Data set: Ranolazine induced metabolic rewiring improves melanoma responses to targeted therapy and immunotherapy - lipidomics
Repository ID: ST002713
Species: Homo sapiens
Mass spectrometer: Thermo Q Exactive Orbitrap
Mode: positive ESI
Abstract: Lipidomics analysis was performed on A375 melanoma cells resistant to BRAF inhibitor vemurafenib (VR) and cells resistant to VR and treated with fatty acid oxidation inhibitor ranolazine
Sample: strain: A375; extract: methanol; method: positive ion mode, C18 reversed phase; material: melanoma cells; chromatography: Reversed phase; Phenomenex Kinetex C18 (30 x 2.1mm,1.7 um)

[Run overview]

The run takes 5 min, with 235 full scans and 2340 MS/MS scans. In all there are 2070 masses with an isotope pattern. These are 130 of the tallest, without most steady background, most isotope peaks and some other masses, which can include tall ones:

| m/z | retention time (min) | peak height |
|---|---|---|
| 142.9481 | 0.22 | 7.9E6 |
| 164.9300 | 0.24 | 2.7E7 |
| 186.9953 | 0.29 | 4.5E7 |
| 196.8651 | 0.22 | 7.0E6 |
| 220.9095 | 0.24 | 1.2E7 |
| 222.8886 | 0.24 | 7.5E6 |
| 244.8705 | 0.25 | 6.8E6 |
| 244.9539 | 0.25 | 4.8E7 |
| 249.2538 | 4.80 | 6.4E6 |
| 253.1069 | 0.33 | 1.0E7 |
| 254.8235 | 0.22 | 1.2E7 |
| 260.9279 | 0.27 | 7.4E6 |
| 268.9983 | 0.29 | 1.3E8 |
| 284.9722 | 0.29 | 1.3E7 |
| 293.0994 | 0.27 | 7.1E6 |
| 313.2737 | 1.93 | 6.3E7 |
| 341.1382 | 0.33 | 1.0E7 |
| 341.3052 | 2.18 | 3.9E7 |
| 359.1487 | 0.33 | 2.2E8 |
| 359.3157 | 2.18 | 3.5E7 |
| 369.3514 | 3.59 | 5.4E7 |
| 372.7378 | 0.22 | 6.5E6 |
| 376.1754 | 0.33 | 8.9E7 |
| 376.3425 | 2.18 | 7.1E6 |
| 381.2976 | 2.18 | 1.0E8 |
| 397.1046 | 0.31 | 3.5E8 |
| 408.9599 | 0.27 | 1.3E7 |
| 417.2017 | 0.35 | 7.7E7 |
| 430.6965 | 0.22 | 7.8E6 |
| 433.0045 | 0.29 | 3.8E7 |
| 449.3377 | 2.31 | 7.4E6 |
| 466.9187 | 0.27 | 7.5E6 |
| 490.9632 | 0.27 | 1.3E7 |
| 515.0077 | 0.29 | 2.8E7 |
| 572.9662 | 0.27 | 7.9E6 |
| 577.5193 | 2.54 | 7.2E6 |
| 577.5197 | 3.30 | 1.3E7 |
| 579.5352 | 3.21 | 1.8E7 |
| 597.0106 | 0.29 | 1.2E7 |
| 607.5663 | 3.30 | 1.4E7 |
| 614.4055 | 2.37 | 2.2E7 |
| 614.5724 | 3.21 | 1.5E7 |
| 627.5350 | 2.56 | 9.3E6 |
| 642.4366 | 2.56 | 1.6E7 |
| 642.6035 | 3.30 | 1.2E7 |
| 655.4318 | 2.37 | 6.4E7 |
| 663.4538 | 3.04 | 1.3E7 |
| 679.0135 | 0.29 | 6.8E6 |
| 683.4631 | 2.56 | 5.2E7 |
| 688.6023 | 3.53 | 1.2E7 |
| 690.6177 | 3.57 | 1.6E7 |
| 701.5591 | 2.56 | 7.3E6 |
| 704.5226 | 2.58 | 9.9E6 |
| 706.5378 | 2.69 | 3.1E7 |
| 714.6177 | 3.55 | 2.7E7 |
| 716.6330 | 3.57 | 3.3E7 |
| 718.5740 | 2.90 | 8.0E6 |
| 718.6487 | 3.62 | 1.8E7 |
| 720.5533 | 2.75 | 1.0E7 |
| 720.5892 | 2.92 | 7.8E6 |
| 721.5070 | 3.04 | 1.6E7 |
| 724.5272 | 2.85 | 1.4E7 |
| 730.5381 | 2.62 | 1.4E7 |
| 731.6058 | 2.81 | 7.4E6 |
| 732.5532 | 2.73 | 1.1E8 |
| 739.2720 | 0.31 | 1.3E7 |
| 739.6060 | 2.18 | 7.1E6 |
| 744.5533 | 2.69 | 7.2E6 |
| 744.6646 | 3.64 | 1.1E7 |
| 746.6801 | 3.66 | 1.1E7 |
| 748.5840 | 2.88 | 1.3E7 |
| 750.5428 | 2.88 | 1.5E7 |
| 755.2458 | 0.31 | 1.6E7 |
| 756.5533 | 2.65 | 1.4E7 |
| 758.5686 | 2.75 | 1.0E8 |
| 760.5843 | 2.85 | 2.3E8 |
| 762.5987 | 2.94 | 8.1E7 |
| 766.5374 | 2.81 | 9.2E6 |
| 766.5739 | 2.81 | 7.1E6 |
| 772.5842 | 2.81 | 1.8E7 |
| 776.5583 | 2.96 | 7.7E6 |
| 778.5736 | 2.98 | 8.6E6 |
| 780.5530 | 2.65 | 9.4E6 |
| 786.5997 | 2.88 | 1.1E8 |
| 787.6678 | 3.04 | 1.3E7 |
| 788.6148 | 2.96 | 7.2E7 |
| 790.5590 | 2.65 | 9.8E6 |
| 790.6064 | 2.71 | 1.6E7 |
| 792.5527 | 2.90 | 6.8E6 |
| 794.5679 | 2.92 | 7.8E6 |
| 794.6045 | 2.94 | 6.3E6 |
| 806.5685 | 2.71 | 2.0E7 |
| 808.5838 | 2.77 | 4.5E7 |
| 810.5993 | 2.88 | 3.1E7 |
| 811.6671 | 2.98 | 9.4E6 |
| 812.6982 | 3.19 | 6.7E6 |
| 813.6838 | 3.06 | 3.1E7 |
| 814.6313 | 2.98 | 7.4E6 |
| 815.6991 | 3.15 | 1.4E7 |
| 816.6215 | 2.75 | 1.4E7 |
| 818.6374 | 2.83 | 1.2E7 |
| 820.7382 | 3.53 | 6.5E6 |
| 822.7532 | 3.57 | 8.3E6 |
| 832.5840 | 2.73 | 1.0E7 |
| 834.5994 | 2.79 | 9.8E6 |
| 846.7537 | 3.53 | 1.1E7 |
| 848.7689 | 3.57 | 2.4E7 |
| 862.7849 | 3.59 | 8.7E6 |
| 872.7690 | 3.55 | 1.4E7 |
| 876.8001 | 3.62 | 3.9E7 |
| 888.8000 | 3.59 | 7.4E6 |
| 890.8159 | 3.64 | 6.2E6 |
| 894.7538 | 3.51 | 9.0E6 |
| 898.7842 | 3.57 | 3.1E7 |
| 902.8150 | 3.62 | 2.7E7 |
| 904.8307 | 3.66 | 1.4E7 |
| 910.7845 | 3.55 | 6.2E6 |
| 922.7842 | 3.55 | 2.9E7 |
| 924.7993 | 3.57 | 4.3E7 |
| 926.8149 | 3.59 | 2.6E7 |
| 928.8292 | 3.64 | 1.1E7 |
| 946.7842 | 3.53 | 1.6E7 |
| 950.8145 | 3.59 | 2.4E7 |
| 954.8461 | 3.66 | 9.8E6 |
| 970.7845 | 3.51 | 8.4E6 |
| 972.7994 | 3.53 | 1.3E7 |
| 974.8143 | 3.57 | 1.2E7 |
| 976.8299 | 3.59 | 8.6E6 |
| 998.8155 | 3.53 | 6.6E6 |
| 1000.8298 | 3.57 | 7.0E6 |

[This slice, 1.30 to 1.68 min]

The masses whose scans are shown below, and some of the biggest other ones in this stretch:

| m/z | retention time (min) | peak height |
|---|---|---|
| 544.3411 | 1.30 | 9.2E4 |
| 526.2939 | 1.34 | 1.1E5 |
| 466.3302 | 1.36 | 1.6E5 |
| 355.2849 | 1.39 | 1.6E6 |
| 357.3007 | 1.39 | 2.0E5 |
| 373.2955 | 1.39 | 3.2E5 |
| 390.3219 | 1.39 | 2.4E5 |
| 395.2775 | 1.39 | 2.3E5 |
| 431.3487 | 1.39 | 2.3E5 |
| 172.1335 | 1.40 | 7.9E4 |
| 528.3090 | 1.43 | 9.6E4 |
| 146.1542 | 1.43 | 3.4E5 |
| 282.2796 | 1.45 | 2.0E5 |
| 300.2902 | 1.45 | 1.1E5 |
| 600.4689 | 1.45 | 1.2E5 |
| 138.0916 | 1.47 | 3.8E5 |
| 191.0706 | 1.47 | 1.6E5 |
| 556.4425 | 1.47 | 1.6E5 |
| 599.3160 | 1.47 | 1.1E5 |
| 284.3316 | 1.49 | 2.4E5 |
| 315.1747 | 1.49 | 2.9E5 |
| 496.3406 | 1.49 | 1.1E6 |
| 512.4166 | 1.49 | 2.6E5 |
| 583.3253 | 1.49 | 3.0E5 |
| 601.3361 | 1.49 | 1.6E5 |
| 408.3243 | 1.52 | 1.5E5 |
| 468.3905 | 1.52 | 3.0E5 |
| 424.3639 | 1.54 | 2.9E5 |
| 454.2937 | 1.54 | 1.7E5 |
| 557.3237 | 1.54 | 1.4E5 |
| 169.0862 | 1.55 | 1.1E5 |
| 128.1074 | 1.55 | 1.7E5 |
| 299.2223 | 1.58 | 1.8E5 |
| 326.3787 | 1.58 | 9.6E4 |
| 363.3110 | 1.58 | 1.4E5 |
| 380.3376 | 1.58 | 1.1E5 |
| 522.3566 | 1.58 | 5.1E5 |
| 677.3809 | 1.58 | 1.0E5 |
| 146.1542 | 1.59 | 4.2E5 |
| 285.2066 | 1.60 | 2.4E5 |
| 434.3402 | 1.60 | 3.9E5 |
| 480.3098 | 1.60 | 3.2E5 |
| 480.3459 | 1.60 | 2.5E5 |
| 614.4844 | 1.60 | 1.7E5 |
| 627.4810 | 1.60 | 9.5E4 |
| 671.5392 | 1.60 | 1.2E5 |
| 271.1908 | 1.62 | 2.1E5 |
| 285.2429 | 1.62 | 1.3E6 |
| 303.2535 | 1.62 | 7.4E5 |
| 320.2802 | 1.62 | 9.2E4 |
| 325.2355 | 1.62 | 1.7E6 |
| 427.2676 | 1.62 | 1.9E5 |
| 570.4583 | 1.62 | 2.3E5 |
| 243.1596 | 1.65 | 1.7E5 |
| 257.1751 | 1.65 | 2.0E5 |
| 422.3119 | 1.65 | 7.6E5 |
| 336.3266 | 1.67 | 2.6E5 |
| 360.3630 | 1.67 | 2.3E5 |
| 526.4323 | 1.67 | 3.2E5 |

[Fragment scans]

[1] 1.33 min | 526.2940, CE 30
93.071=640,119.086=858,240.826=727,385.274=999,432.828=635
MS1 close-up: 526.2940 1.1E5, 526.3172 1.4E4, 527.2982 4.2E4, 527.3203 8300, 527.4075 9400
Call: Lipid: LPE 22:6 (C27H44NO7P, [M+H]+). Double-bond position and branching are not determined.

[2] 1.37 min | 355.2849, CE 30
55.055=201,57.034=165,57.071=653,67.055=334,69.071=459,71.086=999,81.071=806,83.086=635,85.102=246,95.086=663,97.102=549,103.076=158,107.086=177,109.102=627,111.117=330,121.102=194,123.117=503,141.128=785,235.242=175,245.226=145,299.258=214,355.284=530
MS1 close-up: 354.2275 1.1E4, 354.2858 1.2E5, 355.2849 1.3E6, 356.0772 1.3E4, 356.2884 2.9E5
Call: Assigned product ions: 141.128 C9H17O+, 81.071 C6H9+, 71.086 C5H11+. Composition C21H39O4+; not identified further.

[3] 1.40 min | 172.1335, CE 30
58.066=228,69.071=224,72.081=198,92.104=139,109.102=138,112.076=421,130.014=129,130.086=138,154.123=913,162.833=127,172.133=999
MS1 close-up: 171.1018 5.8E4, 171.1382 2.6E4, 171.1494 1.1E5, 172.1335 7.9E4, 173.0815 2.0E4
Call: Composition C9H18NO2+; not identified further.

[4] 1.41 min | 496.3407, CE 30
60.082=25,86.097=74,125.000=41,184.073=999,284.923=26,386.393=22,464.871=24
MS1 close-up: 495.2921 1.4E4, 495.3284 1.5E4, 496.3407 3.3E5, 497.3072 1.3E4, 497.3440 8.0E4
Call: Fragment formulas: 184.073 C5H15NO4P+, 125.000 C2H6O4P+, 86.097 C5H12N+. Composition C24H51NO7P+; not identified further. Class: Glycerophospholipids.

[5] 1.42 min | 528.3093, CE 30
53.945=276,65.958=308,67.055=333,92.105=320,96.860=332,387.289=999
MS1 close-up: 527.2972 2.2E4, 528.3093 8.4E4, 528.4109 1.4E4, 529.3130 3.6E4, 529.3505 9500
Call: LPE 22:5, C27H46NO7P, [M+H]+; lysophosphatidylethanolamine by its class-specific fragments.

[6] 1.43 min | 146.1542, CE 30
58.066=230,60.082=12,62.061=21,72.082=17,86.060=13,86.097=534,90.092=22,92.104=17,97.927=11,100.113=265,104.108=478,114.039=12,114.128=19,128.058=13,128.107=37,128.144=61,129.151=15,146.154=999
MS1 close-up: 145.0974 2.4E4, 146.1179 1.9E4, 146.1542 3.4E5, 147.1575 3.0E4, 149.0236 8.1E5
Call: Ion C8H20NO+, likely [M+H]+ of C8H19NO; structure open. Class: Organonitrogen compounds.
Chance of each structure for C8H19NO [M+H]+:
  0.31 N-ethyl-N-propylpropan-1-amine oxide, CCC[N+]([O-])(CC)CCC
  0.06 CCCC[N+](C)([O-])CCC (in silico)
  0.63 none of these

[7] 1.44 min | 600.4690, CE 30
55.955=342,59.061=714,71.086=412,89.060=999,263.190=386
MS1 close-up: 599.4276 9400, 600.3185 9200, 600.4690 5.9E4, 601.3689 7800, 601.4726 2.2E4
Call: Fragment formulas: 89.060 C4H9O2+, 71.086 C5H11+. Ion formula probably C30H66NO10+.

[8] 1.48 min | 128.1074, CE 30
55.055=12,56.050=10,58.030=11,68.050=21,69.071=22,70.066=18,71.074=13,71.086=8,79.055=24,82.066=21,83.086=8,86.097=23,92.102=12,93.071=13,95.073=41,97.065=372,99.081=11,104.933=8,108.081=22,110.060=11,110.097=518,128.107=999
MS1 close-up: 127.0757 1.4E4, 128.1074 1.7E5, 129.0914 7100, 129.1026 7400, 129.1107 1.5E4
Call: Ion C7H14NO+, likely [M+H]+ of C7H13NO; structure open.
Chance of each structure for C7H13NO [M+H]+:
  0.21 5-methyliminohexan-2-one, CN=C(C)CCC(C)=O
  0.79 none of these

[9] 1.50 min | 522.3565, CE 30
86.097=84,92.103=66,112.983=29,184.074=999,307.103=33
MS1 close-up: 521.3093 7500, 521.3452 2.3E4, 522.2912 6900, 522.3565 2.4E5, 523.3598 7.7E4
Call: Fragment formulas: 184.074 C5H15NO4P+, 86.097 C5H12N+. Composition C26H53NO7P+; not identified further. Class: Glycerophospholipids.

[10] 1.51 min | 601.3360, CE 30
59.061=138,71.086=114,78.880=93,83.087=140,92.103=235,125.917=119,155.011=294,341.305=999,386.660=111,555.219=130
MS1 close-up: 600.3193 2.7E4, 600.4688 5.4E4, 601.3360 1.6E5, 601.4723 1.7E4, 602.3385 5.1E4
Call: Composition C27H54O12P+; not identified further. A better scan would help confirm this.

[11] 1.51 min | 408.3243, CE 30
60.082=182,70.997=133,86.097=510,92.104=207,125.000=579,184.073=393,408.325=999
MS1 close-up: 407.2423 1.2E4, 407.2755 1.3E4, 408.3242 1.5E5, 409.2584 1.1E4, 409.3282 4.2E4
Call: Composition C21H47NO4P+; not identified further. Class: Organonitrogen compounds.

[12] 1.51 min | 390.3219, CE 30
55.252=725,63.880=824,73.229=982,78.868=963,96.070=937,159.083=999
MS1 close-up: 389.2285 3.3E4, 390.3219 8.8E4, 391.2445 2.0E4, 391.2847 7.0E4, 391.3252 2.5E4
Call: Composition C21H44NO5+; not identified further. A better scan would help confirm this. Some main peaks are unassigned, so the spectrum may be mixed.

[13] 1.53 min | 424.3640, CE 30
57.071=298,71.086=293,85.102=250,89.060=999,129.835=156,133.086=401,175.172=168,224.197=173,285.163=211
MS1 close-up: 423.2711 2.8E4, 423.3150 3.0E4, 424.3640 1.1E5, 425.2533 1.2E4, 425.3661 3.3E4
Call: Assigned ions: 71.086 C5H11+, 57.071 C4H9+. [M+NH4]+ of C22H46O6; probably Laureth-5, CCCCCCCCCCCCOCCOCCOCCOCCOCCO or a near isomer. Class: Organooxygen compounds.

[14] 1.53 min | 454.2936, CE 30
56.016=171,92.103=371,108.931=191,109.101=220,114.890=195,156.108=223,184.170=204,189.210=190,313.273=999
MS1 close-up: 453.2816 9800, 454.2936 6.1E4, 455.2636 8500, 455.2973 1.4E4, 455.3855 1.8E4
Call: Ion formula probably C21H45NO7P+.

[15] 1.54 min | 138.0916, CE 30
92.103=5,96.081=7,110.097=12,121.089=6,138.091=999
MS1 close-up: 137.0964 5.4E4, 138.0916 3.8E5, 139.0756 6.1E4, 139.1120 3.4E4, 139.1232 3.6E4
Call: Composition C8H12NO+; not identified further.

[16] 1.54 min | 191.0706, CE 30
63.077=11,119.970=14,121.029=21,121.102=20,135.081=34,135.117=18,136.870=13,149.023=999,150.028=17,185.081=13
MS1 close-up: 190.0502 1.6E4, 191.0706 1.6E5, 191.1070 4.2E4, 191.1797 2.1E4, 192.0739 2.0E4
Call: Composition C11H11O3+; not identified further.

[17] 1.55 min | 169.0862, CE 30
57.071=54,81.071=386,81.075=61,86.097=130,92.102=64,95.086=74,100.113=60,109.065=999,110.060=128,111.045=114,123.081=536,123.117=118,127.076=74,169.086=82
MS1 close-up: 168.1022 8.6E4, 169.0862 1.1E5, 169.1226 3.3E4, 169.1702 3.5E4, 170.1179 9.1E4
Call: Fragment formulas: 127.076 C7H11O2+, 123.081 C8H11O+, 111.045 C6H7O2+, 109.065 C7H9O+, 95.086 C7H11+, 81.071 C6H9+. C9H13O3+ fits the precursor's mass; [M+H]+ of C9H12O3. Structure not assigned.

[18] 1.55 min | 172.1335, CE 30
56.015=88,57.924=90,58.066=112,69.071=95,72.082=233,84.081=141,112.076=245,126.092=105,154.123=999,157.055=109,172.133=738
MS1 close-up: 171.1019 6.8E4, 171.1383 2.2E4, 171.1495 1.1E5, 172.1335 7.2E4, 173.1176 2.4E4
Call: Assigned ions: 154.123 C9H16NO+, 126.092 C7H12NO+, 112.076 C6H10NO+, 84.081 C5H10N+, 72.082 C4H10N+, 58.066 C3H8N+. Ion C9H18NO2+, likely [M+H]+ of C9H17NO2; structure open.

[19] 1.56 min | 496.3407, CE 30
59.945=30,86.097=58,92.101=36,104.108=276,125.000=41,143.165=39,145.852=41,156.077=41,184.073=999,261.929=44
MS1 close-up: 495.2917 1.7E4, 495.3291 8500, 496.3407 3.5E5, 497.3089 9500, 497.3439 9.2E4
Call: Fragments: 184.073 C5H15NO4P+, 104.108 C5H14NO+. [M+H]+ of LPC 16:0, C24H50NO7P (rule-based lipid annotation).

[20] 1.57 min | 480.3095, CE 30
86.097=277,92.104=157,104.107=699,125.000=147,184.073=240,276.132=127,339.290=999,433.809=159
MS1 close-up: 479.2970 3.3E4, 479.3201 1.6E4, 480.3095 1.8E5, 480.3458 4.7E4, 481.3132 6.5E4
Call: Fragment formulas: 339.290 C21H39O3+, 104.107 C5H14NO+. Composition C23H47NO7P+; not identified further. Class: Glycerophospholipids.

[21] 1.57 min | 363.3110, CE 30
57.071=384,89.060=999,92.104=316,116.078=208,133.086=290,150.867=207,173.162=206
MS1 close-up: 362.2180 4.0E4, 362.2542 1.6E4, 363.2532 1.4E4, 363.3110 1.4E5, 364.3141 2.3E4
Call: [M+H]+ of C20H42O5; probably 3,6,9,12-Tetraoxatetracosan-1-ol, CCCCCCCCCCCCOCCOCCOCCOCCO or a near isomer. Class: Organooxygen compounds.
Chance of each structure for C20H42O5 [M+H]+:
  0.49 3,6,9,12-Tetraoxatetracosan-1-ol, CCCCCCCCCCCCOCCOCCOCCOCCO
  0.06 1-[2-[2-[2-(2-hexoxyethoxy)ethoxy]ethoxy]ethoxy]hexane, CCCCCCOCCOCCOCCOCCOCCCCCC
  0.05 1-[2-[2-[2-(2-butoxyethoxy)ethoxy]ethoxy]ethoxy]octane, CCCCCCCCOCCOCCOCCOCCOCCCC
  0.40 none of these

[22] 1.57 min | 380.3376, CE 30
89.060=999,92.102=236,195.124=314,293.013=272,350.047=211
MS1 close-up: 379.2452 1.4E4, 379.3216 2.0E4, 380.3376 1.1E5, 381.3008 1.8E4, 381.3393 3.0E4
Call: Tentatively 3,6,9,12-Tetraoxatetracosan-1-ol, CCCCCCCCCCCCOCCOCCOCCOCCO or a related isomer (C20H42O5, [M+NH4]+).

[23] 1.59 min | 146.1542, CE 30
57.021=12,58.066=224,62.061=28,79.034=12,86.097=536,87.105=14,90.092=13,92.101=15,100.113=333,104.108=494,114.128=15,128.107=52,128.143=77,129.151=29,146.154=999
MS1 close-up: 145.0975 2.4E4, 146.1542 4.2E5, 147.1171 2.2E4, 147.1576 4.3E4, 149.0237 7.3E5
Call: Ion C8H20NO+, likely [M+H]+ of C8H19NO; structure open. Class: Organonitrogen compounds.
Chance of each structure for C8H19NO [M+H]+:
  0.31 N-ethyl-N-propylpropan-1-amine oxide, CCC[N+]([O-])(CC)CCC
  0.06 CCCC[N+](C)([O-])CCC (in silico)
  0.63 none of these

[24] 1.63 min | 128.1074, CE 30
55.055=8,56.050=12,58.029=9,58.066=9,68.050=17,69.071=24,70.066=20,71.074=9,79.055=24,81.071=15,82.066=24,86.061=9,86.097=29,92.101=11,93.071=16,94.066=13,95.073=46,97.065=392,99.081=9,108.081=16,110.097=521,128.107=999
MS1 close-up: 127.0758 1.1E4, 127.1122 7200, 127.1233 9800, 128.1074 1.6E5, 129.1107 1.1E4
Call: Fragments: 110.097 C7H12N+, 97.065 C6H9O+, 86.097 C5H12N+. Ion C7H14NO+, likely [M+H]+ of C7H13NO; structure open.
Chance of each structure for C7H13NO [M+H]+:
  0.21 5-methyliminohexan-2-one, CN=C(C)CCC(C)=O
  0.79 none of these

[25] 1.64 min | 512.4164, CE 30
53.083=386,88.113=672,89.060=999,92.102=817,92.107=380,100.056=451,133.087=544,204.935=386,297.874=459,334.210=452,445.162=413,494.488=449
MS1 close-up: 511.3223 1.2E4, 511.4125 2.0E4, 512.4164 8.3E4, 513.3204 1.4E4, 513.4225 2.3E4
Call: Ion formula probably C26H58NO8+. Some main peaks are unassigned, so the spectrum may be mixed.

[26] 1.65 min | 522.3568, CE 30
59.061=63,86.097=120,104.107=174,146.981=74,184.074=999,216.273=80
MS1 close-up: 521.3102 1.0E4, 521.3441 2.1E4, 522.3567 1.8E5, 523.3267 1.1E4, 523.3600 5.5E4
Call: Composition C26H53NO7P+; not identified further. Class: Glycerophospholipids.

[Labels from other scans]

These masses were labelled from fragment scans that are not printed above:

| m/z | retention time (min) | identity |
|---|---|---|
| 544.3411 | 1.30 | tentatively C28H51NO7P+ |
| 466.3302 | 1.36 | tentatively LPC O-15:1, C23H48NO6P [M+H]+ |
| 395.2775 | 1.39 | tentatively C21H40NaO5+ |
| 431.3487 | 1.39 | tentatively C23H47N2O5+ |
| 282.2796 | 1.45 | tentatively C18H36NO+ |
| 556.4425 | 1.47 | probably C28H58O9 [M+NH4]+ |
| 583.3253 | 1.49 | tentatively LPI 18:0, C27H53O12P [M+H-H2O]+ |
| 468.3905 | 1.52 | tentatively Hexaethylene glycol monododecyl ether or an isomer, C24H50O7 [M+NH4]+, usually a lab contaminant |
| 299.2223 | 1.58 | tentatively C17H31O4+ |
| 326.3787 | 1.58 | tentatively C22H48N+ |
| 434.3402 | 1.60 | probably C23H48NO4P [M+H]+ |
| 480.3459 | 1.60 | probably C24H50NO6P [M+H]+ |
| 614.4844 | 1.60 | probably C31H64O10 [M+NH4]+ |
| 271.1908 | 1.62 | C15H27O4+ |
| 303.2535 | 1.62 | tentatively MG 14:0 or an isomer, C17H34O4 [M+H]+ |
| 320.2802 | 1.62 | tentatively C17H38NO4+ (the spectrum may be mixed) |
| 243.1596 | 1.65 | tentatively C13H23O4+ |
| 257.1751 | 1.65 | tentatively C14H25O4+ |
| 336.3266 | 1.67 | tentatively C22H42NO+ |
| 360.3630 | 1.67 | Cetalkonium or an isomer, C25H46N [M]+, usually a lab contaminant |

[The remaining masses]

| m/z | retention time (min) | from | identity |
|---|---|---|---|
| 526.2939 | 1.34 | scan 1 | LPE 22:6, C27H44NO7P [M+H]+ |
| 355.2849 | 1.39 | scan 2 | C21H39O4+ |
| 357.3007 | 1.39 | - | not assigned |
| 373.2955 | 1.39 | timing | probably [M+H]+ of the molecule that gives 395.2775 (tentatively C21H40O5) |
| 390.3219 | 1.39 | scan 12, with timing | probably [M+NH4]+ of the molecule that gives 395.2775 (tentatively C21H40O5) |
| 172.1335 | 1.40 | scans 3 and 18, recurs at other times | probably C9H17NO2 [M+H]+ (perhaps background, or a peak's tail) |
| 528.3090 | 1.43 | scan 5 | LPE 22:5, C27H46NO7P [M+H]+ |
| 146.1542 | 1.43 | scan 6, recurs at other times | probably C8H19NO [M+H]+ (perhaps background, or a peak's tail) |
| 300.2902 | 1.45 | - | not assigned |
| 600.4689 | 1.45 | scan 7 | tentatively C30H66NO10+ |
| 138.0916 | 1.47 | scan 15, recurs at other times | C8H12NO+ (perhaps background, or a peak's tail) |
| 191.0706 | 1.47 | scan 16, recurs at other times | C11H11O3+ (perhaps background, or a peak's tail) |
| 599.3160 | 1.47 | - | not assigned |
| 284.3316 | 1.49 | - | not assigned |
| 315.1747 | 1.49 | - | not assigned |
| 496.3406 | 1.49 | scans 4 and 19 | LPC 16:0, C24H50NO7P [M+H]+ |
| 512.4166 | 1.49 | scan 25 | tentatively C26H58NO8+ (the spectrum may be mixed) |
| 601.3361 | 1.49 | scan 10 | probably C27H54O12P+ |
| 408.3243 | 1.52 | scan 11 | C21H47NO4P+ |
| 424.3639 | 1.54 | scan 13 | likely Laureth-5 or an isomer, C22H46O6 [M+NH4]+, usually a lab contaminant |
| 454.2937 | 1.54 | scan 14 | tentatively C21H45NO7P+ |
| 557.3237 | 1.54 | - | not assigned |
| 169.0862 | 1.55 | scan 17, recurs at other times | probably C9H12O3 [M+H]+ (perhaps background, or a peak's tail) |
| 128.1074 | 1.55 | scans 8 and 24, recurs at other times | probably C7H13NO [M+H]+ (perhaps background, or a peak's tail) |
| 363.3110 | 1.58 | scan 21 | likely 3,6,9,12-Tetraoxatetracosan-1-ol or an isomer, C20H42O5 [M+H]+, usually a lab contaminant |
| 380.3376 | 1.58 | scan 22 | tentatively 3,6,9,12-Tetraoxatetracosan-1-ol or an isomer, C20H42O5 [M+NH4]+, usually a lab contaminant |
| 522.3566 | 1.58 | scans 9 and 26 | C26H53NO7P+ |
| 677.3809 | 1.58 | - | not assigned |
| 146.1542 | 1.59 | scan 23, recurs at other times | probably C8H19NO [M+H]+ (perhaps background, or a peak's tail) |
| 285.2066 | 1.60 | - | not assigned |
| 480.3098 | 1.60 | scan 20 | C23H47NO7P+ |
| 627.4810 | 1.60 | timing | probably [2M+Na]+ of the molecule that gives 303.2535 (tentatively MG 14:0 or an isomer) |
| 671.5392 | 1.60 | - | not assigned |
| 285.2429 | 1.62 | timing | probably [M+H-H2O]+ of the molecule that gives 303.2535 (tentatively MG 14:0 or an isomer) |
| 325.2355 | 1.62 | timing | probably [M+Na]+ of the molecule that gives 303.2535 (tentatively MG 14:0 or an isomer) |
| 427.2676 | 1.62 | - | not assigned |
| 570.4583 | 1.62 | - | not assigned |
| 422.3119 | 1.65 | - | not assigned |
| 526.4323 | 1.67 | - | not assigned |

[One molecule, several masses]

- At 1.39 min, 3 masses probably come from one molecule, C21H40O5: 395.2775 [M+Na]+, 373.2955 [M+H]+ and 390.3219 [M+NH4]+.
- At 1.62 min, 4 masses probably come from one molecule, tentatively MG 14:0 or an isomer (C17H34O4): 303.2535 [M+H]+, 325.2355 [M+Na]+, 285.2429 [M+H-H2O]+ and 627.4810 [2M+Na]+.